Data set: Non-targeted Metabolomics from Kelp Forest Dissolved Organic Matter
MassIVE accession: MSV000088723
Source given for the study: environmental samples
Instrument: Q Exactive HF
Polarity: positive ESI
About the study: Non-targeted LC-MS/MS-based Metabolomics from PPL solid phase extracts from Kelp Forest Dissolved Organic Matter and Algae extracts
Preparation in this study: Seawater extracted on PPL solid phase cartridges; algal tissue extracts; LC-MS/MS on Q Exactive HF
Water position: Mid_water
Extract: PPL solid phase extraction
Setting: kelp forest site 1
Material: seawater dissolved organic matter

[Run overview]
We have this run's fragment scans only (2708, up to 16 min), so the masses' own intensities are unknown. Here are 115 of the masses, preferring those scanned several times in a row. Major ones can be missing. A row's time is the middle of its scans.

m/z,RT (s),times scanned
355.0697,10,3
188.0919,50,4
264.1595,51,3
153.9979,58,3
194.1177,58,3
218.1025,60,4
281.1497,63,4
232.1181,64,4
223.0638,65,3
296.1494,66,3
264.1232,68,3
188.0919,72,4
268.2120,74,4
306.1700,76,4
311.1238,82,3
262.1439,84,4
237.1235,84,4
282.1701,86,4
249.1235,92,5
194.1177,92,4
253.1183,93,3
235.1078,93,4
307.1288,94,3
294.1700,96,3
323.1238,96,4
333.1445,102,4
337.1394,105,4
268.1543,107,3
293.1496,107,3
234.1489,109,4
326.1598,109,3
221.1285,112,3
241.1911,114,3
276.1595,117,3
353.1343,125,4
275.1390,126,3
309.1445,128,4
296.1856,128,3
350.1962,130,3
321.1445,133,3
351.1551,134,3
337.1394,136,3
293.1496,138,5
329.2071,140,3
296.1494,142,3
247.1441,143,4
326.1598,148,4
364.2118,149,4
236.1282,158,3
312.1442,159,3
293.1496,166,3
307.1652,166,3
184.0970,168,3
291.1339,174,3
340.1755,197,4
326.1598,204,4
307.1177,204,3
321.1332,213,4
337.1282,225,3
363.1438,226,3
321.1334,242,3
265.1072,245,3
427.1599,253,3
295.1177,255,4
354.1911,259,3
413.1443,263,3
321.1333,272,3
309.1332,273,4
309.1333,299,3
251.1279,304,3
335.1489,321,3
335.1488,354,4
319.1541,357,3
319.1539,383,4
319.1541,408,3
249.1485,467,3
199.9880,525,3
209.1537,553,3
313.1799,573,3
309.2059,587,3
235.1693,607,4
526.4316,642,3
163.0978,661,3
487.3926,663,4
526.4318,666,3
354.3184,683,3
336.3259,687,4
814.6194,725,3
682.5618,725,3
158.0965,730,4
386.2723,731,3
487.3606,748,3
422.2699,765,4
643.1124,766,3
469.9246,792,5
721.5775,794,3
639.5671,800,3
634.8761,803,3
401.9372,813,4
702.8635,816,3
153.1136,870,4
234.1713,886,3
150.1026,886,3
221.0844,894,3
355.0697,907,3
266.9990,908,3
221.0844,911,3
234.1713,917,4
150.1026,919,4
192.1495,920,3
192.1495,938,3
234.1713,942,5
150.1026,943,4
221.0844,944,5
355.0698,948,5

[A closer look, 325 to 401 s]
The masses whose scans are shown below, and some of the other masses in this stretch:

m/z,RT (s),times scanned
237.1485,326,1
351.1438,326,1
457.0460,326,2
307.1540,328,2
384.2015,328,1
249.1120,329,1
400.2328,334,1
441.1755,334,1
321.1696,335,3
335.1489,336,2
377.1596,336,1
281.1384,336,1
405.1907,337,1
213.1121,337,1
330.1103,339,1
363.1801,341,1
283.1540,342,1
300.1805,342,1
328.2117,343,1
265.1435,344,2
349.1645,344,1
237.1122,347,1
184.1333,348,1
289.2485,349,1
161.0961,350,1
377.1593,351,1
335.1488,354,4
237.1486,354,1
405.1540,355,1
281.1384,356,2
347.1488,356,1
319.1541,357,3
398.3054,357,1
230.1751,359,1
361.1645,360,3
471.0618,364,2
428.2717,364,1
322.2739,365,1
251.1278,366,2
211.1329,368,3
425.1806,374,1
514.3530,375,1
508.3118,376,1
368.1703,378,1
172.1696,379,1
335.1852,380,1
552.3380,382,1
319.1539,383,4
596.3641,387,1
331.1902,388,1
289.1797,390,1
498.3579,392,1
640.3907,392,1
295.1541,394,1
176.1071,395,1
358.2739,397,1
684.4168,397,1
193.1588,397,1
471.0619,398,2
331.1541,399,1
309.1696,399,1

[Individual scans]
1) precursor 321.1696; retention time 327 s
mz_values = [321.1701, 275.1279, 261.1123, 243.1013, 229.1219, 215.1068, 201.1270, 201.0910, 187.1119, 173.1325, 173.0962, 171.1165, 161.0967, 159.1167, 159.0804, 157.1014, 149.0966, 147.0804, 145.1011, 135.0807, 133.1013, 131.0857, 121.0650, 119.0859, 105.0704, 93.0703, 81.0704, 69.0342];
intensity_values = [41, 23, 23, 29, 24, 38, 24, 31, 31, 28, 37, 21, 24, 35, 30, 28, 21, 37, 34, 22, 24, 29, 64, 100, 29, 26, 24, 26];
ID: C18H25O5+; most likely C18H24O5 as [M+H]+. No structure assigned.
Annotated peaks:
69.0342: C4H5O+
81.0704: C6H9+
93.0703: C7H9+
105.0704: C8H9+
119.0859: C9H11+
121.0650: C8H9O+
131.0857: C10H11+
133.1013: C10H13+
135.0807: C9H11O+
145.1011: C11H13+
147.0804: C10H11O+
149.0966: C10H13O+
157.1014: C12H13+
159.0804: C11H11O+
159.1167: C12H15+
161.0967: C11H13O+
171.1165: C13H15+
173.0962: C12H13O+
173.1325: C13H17+
187.1119: C13H15O+
201.0910: C13H13O2+
201.1270: C14H17O+
215.1068: C14H15O2+
229.1219: C15H17O2+ loss of C3H8O3
243.1013: C15H15O3+
261.1123: C15H17O4+ loss of C3H8O
275.1279: C16H19O4+ loss of C2H6O
321.1701: C18H25O5+ precursor

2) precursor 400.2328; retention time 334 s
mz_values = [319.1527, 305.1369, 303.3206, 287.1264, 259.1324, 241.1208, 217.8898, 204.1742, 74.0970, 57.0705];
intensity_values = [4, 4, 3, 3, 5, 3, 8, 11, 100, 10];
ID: Tentative composition C20H34NO7+. The call may need more than this one scan.
Annotated peaks:
57.0705: C4H9+
204.1742: C14H22N+

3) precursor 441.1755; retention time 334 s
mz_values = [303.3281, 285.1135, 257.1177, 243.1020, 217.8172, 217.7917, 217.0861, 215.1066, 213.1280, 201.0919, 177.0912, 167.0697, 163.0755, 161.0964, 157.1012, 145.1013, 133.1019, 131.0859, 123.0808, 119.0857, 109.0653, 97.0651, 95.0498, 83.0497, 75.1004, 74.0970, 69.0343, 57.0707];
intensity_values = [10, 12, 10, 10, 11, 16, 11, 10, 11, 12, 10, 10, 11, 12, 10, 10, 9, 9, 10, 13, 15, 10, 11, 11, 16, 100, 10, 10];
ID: Tentative composition C21H29O10+.
Annotated peaks:
57.0707: C4H9+
69.0343: C4H5O+
83.0497: C5H7O+
95.0498: C6H7O+
97.0651: C6H9O+
109.0653: C7H9O+
119.0857: C9H11+
123.0808: C8H11O+
131.0859: C10H11+
133.1019: C10H13+
145.1013: C11H13+
157.1012: C12H13+
161.0964: C11H13O+
163.0755: C10H11O2+
167.0697: C9H11O3+
177.0912: C11H13O2+
201.0919: C13H13O2+
213.1280: C15H17O+
215.1066: C14H15O2+
217.0861: C13H13O3+
243.1020: C15H15O3+
257.1177: C16H17O3+

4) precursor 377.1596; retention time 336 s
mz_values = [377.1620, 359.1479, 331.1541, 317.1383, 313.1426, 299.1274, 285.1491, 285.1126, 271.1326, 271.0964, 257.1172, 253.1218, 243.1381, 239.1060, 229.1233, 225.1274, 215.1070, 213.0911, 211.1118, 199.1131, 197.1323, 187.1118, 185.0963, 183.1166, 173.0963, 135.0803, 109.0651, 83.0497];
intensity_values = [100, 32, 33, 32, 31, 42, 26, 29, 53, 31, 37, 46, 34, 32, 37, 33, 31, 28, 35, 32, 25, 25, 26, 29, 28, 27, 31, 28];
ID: C20H25O7+; most likely C20H24O7 as [M+H]+. No structure assigned.
Annotated peaks:
83.0497: C5H7O+
109.0651: C7H9O+
135.0803: C9H11O+
173.0963: C12H13O+
183.1166: C14H15+
185.0963: C13H13O+
187.1118: C13H15O+
197.1323: C15H17+
199.1131: C14H15O+
211.1118: C15H15O+
213.0911: C14H13O2+
215.1070: C14H15O2+
225.1274: C16H17O+
229.1233: C15H17O2+
243.1381: C16H19O2+
257.1172: C16H17O3+
271.0964: C16H15O4+
271.1326: C17H19O3+
285.1126: C17H17O4+ loss of C3H8O3
285.1491: C18H21O3+ loss of C2H4O4
317.1383: C18H21O5+ loss of C2H4O2
331.1541: C19H23O5+ loss of CH2O2
377.1620: C20H25O7+ precursor

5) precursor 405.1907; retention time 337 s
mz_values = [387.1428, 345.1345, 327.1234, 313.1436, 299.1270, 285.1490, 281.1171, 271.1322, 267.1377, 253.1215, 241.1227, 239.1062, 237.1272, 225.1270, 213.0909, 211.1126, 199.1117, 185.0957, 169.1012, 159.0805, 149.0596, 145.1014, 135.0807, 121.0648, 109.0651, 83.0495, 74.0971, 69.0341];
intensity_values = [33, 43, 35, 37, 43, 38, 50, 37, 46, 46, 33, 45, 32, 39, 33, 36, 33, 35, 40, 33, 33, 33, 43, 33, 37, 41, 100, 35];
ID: Tentative composition C22H29O7+.
Annotated peaks:
69.0341: C4H5O+
83.0495: C5H7O+
109.0651: C7H9O+
121.0648: C8H9O+
135.0807: C9H11O+
145.1014: C11H13+
149.0596: C9H9O2+
159.0805: C11H11O+
169.1012: C13H13+
185.0957: C13H13O+
199.1117: C14H15O+
211.1126: C15H15O+
213.0909: C14H13O2+
225.1270: C16H17O+
237.1272: C17H17O+
239.1062: C16H15O2+
241.1227: C16H17O2+
267.1377: C18H19O2+
285.1490: C18H21O3+
313.1436: C19H21O4+ loss of C3H8O3
327.1234: C19H19O5+
345.1345: C19H21O6+ loss of C3H8O

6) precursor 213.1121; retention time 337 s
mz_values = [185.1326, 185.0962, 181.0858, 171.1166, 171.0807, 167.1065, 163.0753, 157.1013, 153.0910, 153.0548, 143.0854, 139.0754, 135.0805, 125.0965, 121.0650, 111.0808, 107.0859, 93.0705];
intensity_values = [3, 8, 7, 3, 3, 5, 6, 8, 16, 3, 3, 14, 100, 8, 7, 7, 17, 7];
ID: The ion is C11H17O4+.
Annotated peaks:
93.0705: C7H9+
107.0859: C8H11+
111.0808: C7H11O+
121.0650: C8H9O+ loss of C3H8O3
125.0965: C8H13O+ loss of C3H4O3
135.0805: C9H11O+ loss of C2H6O3
139.0754: C8H11O2+ loss of C3H6O2
153.0910: C9H13O2+ loss of C2H4O2
163.0753: C10H11O2+
167.1065: C10H15O2+ loss of CH2O2
181.0858: C10H13O3+ loss of CH4O

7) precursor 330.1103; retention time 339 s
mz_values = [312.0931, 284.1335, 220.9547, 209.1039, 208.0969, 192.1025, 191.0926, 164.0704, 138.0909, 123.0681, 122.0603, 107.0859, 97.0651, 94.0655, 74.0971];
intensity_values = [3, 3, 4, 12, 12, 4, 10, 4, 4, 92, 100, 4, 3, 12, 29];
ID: Ranked ion formulas (unconfirmed): C14H21NO6P+, score 0.64. Assuming C14H21NO6P+: fragments: 208.0969 C11H14NO3+, 164.0704 C9H10NO2+, 138.0909 C8H12NO+, 122.0603 C7H8NO+, 94.0655 C6H8N+, 74.0971 C4H12N+.

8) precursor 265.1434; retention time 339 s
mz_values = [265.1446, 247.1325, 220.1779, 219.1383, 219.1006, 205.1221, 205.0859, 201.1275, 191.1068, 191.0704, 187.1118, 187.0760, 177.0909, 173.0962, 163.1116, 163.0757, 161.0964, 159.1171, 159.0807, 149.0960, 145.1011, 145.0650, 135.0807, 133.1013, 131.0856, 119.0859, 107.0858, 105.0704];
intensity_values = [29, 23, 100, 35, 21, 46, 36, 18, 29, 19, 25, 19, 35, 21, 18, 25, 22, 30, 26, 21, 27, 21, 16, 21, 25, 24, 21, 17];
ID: The ion is C15H21O4+. A better scan would help confirm this.
Annotated peaks:
105.0704: C8H9+
107.0858: C8H11+
119.0859: C9H11+
131.0856: C10H11+
133.1013: C10H13+
135.0807: C9H11O+
145.0650: C10H9O+
145.1011: C11H13+
149.0960: C10H13O+
159.0807: C11H11O+
159.1171: C12H15+
161.0964: C11H13O+
163.0757: C10H11O2+
163.1116: C11H15O+
173.0962: C12H13O+ loss of C3H8O3
177.0909: C11H13O2+ loss of C4H8O2
187.0760: C12H11O2+
187.1118: C13H15O+ loss of C2H6O3
191.0704: C11H11O3+ loss of C4H10O
191.1068: C12H15O2+ loss of C3H6O2
201.1275: C14H17O+ loss of CH2O2 + H2O
205.0859: C12H13O3+ loss of C3H8O
205.1221: C13H17O2+ loss of C2H4O2
219.1383: C14H19O2+ loss of CH2O2
247.1325: C15H19O3+ loss of H2O
265.1446: C15H21O4+ precursor

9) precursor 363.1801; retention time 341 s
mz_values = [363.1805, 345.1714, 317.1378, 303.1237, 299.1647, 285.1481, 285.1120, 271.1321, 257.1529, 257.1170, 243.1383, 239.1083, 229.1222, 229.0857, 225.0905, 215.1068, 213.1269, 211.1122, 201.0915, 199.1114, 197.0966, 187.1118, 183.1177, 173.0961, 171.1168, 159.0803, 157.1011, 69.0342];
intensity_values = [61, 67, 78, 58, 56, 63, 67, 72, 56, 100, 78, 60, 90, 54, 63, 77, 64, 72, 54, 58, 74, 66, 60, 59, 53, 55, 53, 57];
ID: C20H27O6+; most likely C20H26O6 as [M+H]+. No structure assigned.
Annotated peaks:
69.0342: C4H5O+
157.1011: C12H13+
159.0803: C11H11O+
171.1168: C13H15+
173.0961: C12H13O+
183.1177: C14H15+
187.1118: C13H15O+
197.0966: C14H13O+
199.1114: C14H15O+
201.0915: C13H13O2+
211.1122: C15H15O+
213.1269: C15H17O+
215.1068: C14H15O2+
229.0857: C14H13O3+
229.1222: C15H17O2+
243.1383: C16H19O2+
257.1170: C16H17O3+
285.1120: C17H17O4+
285.1481: C18H21O3+ loss of C2H6O3
299.1647: C19H23O3+ loss of CH2O2 + H2O
303.1237: C17H19O5+ loss of C3H8O
345.1714: C20H25O5+ loss of H2O
363.1805: C20H27O6+ precursor

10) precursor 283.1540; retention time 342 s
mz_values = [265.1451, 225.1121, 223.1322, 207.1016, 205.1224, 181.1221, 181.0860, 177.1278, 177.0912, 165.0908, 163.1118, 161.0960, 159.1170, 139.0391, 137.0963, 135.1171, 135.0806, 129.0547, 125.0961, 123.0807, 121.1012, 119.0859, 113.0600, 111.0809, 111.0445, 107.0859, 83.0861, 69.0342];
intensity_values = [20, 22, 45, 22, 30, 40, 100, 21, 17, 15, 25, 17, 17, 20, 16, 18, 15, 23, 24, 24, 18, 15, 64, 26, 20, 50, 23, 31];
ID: The ion is C15H23O5+.
Annotated peaks:
69.0342: C4H5O+
83.0861: C6H11+
107.0859: C8H11+
111.0445: C6H7O2+
111.0809: C7H11O+
113.0600: C6H9O2+
119.0859: C9H11+
121.1012: C9H13+
123.0807: C8H11O+
125.0961: C8H13O+
129.0547: C6H9O3+
135.0806: C9H11O+
135.1171: C10H15+
137.0963: C9H13O+
139.0391: C7H7O3+
159.1170: C12H15+
161.0960: C11H13O+
163.1118: C11H15O+
165.0908: C10H13O2+
177.0912: C11H13O2+
177.1278: C12H17O+
181.0860: C10H13O3+
181.1221: C11H17O2+
205.1224: C13H17O2+ loss of C2H6O3
207.1016: C12H15O3+ loss of C3H8O2
225.1121: C12H17O4+ loss of C3H6O

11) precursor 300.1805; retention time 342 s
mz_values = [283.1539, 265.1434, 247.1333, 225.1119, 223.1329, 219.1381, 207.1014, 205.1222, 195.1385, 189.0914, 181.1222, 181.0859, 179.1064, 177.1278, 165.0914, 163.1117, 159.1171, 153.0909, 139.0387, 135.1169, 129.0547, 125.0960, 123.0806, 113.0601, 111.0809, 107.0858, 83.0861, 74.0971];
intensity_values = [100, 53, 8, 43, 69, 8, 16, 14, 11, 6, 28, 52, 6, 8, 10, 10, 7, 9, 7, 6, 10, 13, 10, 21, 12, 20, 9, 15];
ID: The ion is C15H26NO5+.
Annotated peaks:
83.0861: C6H11+
107.0858: C8H11+
111.0809: C7H11O+
113.0601: C6H9O2+
123.0806: C8H11O+
125.0960: C8H13O+
129.0547: C6H9O3+
135.1169: C10H15+
139.0387: C7H7O3+
153.0909: C9H13O2+
159.1171: C12H15+
163.1117: C11H15O+
165.0914: C10H13O2+
177.1278: C12H17O+
179.1064: C11H15O2+
181.0859: C10H13O3+
181.1222: C11H17O2+
189.0914: C12H13O2+
195.1385: C12H19O2+
205.1222: C13H17O2+
207.1014: C12H15O3+
219.1381: C14H19O2+
223.1329: C13H19O3+ loss of C2H7NO2
225.1119: C12H17O4+ loss of C3H9NO
247.1333: C15H19O3+ loss of 2 H2O + NH3
265.1434: C15H21O4+ loss of H2O + NH3
283.1539: C15H23O5+ loss of NH3

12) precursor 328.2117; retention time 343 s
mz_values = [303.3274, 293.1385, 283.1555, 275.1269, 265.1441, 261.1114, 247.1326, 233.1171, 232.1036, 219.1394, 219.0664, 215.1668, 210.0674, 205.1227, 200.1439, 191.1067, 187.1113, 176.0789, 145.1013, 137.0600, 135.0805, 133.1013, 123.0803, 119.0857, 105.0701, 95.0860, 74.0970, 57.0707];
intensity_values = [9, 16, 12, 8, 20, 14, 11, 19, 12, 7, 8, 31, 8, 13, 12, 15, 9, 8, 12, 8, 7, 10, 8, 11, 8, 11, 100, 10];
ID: Tentative composition C17H30NO5+.
Annotated peaks:
57.0707: C4H9+
74.0970: C4H12N+
95.0860: C7H11+
105.0701: C8H9+
119.0857: C9H11+
123.0803: C8H11O+
133.1013: C10H13+
135.0805: C9H11O+
137.0600: C8H9O2+
145.1013: C11H13+
200.1439: C14H18N+
215.1668: C15H21N+•
233.1171: C14H17O3+
247.1326: C15H19O3+
265.1441: C15H21O4+
283.1555: C15H23O5+ loss of C2H7N

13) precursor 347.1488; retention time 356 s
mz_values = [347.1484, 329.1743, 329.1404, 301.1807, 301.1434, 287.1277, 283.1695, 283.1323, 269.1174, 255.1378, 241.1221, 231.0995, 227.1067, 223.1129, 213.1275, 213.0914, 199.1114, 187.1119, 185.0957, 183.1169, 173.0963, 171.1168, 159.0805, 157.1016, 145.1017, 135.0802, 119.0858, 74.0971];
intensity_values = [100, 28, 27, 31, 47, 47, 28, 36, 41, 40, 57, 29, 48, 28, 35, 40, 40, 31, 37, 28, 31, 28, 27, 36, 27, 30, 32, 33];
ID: The ion is C19H23O6+.
Annotated peaks:
119.0858: C9H11+
135.0802: C9H11O+
145.1017: C11H13+
157.1016: C12H13+
159.0805: C11H11O+
171.1168: C13H15+
173.0963: C12H13O+
183.1169: C14H15+
185.0957: C13H13O+
187.1119: C13H15O+
199.1114: C14H15O+
213.0914: C14H13O2+
213.1275: C15H17O+
223.1129: C16H15O+
227.1067: C15H15O2+
241.1221: C16H17O2+
255.1378: C17H19O2+ loss of C2H4O4
269.1174: C17H17O3+ loss of C2H6O3
287.1277: C17H19O4+ loss of C2H4O2
301.1434: C18H21O4+ loss of CH2O2
347.1484: C19H23O6+ precursor

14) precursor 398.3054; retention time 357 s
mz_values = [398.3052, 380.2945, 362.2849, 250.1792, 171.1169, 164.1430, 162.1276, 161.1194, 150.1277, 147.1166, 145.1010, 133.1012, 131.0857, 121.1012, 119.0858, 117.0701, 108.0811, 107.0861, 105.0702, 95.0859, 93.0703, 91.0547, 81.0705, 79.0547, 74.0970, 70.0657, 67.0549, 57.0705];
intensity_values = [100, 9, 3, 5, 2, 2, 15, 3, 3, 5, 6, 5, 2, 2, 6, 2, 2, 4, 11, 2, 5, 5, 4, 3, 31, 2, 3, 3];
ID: The ion is C26H40NO2+.
Annotated peaks:
57.0705: C4H9+
67.0549: C5H7+
70.0657: C4H8N+
74.0970: C4H12N+
79.0547: C6H7+
81.0705: C6H9+
91.0547: C7H7+
93.0703: C7H9+
95.0859: C7H11+
105.0702: C8H9+
107.0861: C8H11+
108.0811: C7H10N+
117.0701: C9H9+
119.0858: C9H11+
121.1012: C9H13+
131.0857: C10H11+
133.1012: C10H13+
145.1010: C11H13+
147.1166: C11H15+
150.1277: C10H16N+
161.1194: C11H15N+•
162.1276: C11H16N+
164.1430: C11H18N+
171.1169: C13H15+
362.2849: C26H36N+ loss of 2 H2O
380.2945: C26H38NO+ loss of H2O
398.3052: C26H40NO2+ precursor

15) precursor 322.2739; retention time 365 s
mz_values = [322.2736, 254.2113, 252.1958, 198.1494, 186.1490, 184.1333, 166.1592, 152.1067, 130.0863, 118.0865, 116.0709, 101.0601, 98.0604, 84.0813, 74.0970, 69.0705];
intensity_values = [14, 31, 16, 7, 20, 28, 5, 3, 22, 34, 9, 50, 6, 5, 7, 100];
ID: C20H36NO2+; most likely C20H35NO2 as [M+H]+. No structure assigned.
Annotated peaks:
69.0705: C5H9+
74.0970: C4H12N+
84.0813: C5H10N+
98.0604: C5H8NO+
101.0601: C5H9O2+
116.0709: C5H10NO2+
118.0865: C5H12NO2+
130.0863: C6H12NO2+
166.1592: C11H20N+
184.1333: C10H18NO2+
186.1490: C10H20NO2+
198.1494: C11H20NO2+
252.1958: C15H26NO2+ loss of C5H10
254.2113: C15H28NO2+ loss of C5H8
322.2736: C20H36NO2+ precursor

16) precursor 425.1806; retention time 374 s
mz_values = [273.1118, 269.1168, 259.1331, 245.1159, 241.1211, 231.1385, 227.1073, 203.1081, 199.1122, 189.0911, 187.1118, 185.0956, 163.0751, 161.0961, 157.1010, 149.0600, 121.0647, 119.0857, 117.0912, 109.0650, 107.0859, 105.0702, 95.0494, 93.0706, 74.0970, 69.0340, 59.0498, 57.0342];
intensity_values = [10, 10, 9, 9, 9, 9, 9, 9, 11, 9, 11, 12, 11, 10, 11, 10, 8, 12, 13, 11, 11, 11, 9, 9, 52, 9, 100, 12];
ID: C21H29O9+; most likely C21H28O9 as [M+H]+. No structure assigned.
Annotated peaks:
57.0342: C3H5O+
59.0498: C3H7O+
69.0340: C4H5O+
93.0706: C7H9+
95.0494: C6H7O+
105.0702: C8H9+
107.0859: C8H11+
109.0650: C7H9O+
117.0912: C6H13O2+
119.0857: C9H11+
121.0647: C8H9O+
149.0600: C9H9O2+
157.1010: C12H13+
161.0961: C11H13O+
163.0751: C10H11O2+
185.0956: C13H13O+
187.1118: C13H15O+
189.0911: C12H13O2+
199.1122: C14H15O+
227.1073: C15H15O2+
231.1385: C15H19O2+
259.1331: C16H19O3+
273.1118: C16H17O4+

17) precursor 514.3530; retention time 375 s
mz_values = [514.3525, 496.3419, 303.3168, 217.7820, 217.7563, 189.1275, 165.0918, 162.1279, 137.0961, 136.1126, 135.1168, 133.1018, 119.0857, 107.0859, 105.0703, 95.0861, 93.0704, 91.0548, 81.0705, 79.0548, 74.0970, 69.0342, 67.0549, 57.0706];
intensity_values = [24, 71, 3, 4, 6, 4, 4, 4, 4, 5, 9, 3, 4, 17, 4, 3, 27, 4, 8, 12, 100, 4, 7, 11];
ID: The ion is C31H48NO5+.
Annotated peaks:
57.0706: C4H9+
67.0549: C5H7+
69.0342: C4H5O+
74.0970: C4H12N+
79.0548: C6H7+
81.0705: C6H9+
93.0704: C7H9+
105.0703: C8H9+
107.0859: C8H11+
119.0857: C9H11+
135.1168: C10H15+
136.1126: C9H14N+
496.3419: C31H46NO4+ loss of H2O
514.3525: C31H48NO5+ precursor

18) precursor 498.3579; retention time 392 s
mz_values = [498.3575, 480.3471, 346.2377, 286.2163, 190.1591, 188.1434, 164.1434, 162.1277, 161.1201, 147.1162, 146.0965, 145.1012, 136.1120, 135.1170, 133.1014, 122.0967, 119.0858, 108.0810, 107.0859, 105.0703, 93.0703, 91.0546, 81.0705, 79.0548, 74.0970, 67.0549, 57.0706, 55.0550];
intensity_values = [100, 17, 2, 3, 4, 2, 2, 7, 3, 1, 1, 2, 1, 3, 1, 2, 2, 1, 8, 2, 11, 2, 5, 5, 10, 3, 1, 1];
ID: The ion is C31H48NO4+.
Annotated peaks:
55.0550: C4H7+
57.0706: C4H9+
67.0549: C5H7+
74.0970: C4H12N+
79.0548: C6H7+
81.0705: C6H9+
91.0546: C7H7+
93.0703: C7H9+
105.0703: C8H9+
107.0859: C8H11+
108.0810: C7H10N+
119.0858: C9H11+
122.0967: C8H12N+
133.1014: C10H13+
135.1170: C10H15+
136.1120: C9H14N+
145.1012: C11H13+
146.0965: C10H12N+
147.1162: C11H15+
161.1201: C11H15N+•
162.1277: C11H16N+
164.1434: C11H18N+
188.1434: C13H18N+
190.1591: C13H20N+
286.2163: C19H28NO+
346.2377: C21H32NO3+
480.3471: C31H46NO3+ loss of H2O
498.3575: C31H48NO4+ precursor

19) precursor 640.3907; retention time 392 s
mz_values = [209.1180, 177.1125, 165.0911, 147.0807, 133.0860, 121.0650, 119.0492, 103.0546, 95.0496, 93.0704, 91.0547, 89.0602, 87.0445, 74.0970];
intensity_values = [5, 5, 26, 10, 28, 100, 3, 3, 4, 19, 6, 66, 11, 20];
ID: The ion is C30H58NO13+. Likely class: Phenol ethers.
Annotated peaks:
87.0445: C4H7O2+
89.0602: C4H9O2+
91.0547: C7H7+
93.0704: C7H9+
121.0650: C8H9O+
133.0860: C6H13O3+
147.0807: C10H11O+
165.0911: C10H13O2+
177.1125: C8H17O4+
209.1180: C12H17O3+

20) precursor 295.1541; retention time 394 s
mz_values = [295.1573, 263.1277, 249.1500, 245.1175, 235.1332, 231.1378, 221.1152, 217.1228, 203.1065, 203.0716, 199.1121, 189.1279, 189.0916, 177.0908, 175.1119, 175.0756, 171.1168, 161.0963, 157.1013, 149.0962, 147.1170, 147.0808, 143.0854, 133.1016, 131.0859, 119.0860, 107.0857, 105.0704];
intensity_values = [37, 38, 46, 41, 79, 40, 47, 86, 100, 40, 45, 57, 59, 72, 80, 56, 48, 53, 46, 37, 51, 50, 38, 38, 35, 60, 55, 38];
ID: C16H23O5+; most likely C16H22O5 as [M+H]+. No structure assigned.
Annotated peaks:
105.0704: C8H9+
107.0857: C8H11+
119.0860: C9H11+
131.0859: C10H11+
133.1016: C10H13+
143.0854: C11H11+
147.0808: C10H11O+
147.1170: C11H15+
149.0962: C10H13O+
157.1013: C12H13+
161.0963: C11H13O+
171.1168: C13H15+
175.0756: C11H11O2+
175.1119: C12H15O+
177.0908: C11H13O2+
189.0916: C12H13O2+
189.1279: C13H17O+
199.1121: C14H15O+
203.1065: C13H15O2+ loss of C3H8O3
217.1228: C14H17O2+ loss of C2H6O3
231.1378: C15H19O2+ loss of CH2O2 + H2O
235.1332: C14H19O3+ loss of C2H4O2
245.1175: C15H17O3+
249.1500: C15H21O3+ loss of CH2O2
263.1277: C15H19O4+ loss of CH4O
295.1573: C16H23O5+ precursor

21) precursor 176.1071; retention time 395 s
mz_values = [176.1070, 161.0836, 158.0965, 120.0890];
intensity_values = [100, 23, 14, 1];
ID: C11H14NO+; most likely C11H13NO as [M+H]+. No structure assigned.
Annotated peaks:
158.0965: C11H12N+ loss of H2O
161.0836: C10H11NO+•
176.1070: C11H14NO+ precursor
Candidates for C11H13NO [M+H]+, with the chance of each:
P-Dimethylaminocinnamaldehyde, CN(C)c1ccc(C=CC=O)cc1 0.24
2,4,7-trimethyl-1H-indol-6-ol, Cc1cc2c(C)cc(O)c(C)c2[nH]1 0.04
not listed 0.72

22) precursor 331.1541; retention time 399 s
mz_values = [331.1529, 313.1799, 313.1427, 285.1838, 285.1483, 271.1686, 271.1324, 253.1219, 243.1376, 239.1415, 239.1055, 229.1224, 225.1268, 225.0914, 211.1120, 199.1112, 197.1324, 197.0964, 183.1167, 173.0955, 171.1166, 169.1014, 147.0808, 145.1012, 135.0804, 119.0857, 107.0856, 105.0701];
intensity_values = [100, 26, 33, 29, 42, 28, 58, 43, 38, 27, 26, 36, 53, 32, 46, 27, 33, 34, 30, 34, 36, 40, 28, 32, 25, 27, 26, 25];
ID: Tentative composition C19H23O5+. A better scan would help confirm this.
Annotated peaks:
105.0701: C8H9+
107.0856: C8H11+
119.0857: C9H11+
135.0804: C9H11O+
145.1012: C11H13+
147.0808: C10H11O+
169.1014: C13H13+
171.1166: C13H15+
173.0955: C12H13O+
183.1167: C14H15+
197.0964: C14H13O+
197.1324: C15H17+
199.1112: C14H15O+
211.1120: C15H15O+
225.0914: C15H13O2+
229.1224: C15H17O2+
243.1376: C16H19O2+ loss of C3H4O3
253.1219: C17H17O2+ loss of C2H6O3
285.1483: C18H21O3+ loss of CH2O2
331.1529: C19H23O5+ precursor

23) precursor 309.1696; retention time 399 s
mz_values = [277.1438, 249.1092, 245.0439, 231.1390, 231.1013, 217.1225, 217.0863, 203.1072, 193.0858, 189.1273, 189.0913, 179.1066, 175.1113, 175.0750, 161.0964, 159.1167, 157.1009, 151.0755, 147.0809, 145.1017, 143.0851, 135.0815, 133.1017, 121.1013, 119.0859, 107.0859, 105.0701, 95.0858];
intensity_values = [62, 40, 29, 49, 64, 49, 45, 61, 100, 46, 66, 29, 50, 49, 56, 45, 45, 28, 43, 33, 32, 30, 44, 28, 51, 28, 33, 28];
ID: The ion is C17H25O5+.
Annotated peaks:
95.0858: C7H11+
105.0701: C8H9+
107.0859: C8H11+
119.0859: C9H11+
121.1013: C9H13+
133.1017: C10H13+
135.0815: C9H11O+
143.0851: C11H11+
145.1017: C11H13+
147.0809: C10H11O+
151.0755: C9H11O2+
157.1009: C12H13+
159.1167: C12H15+
161.0964: C11H13O+
175.0750: C11H11O2+
175.1113: C12H15O+
179.1066: C11H15O2+
189.0913: C12H13O2+
189.1273: C13H17O+
193.0858: C11H13O3+
203.1072: C13H15O2+
217.1225: C14H17O2+ loss of C3H8O3
231.1013: C14H15O3+
231.1390: C15H19O2+ loss of C2H6O3
277.1438: C16H21O4+ loss of CH4O

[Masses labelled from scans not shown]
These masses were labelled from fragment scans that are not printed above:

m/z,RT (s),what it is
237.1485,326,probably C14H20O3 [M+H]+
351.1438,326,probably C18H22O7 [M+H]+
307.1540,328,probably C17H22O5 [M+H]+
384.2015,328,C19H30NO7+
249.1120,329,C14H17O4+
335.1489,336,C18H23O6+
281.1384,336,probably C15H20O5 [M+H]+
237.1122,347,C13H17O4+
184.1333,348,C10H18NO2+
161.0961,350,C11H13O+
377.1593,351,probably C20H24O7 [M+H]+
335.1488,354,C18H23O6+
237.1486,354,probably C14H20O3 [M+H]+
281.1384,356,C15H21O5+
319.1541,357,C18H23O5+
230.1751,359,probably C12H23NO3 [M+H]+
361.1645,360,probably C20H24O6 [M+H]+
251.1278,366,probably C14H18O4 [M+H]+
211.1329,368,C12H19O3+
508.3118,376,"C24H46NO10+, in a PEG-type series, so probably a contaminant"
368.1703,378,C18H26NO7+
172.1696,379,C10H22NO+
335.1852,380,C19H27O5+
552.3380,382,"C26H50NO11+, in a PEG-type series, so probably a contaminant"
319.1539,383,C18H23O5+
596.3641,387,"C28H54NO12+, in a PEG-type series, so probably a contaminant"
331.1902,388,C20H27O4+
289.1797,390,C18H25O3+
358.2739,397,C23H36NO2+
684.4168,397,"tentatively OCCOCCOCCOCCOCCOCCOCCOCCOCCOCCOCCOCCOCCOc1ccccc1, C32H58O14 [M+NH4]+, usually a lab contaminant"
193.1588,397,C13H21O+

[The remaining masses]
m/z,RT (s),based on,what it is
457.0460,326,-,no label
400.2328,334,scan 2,tentatively C20H34NO7+
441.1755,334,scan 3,tentatively C21H29O10+
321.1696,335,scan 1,probably C18H24O5 [M+H]+
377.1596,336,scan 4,probably C20H24O7 [M+H]+
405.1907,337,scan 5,tentatively C22H29O7+
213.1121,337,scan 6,C11H17O4+
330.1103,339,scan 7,no label
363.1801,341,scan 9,probably C20H26O6 [M+H]+
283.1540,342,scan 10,C15H23O5+
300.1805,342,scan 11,C15H26NO5+
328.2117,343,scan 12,tentatively C17H30NO5+
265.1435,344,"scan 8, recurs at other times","probably C15H21O4+ (perhaps background, or a peak's tail)"
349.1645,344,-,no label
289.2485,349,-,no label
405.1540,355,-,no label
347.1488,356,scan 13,C19H23O6+
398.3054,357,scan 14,C26H40NO2+
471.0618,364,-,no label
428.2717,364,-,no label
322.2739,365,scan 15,probably C20H35NO2 [M+H]+
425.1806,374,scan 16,probably C21H28O9 [M+H]+
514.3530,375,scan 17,C31H48NO5+
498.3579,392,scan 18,C31H48NO4+
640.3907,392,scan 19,"C30H58NO13+, in a PEG-type series, so probably a contaminant"
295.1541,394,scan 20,probably C16H22O5 [M+H]+
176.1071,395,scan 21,probably C11H13NO [M+H]+
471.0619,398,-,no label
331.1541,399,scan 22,tentatively C19H23O5+
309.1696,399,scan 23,C17H25O5+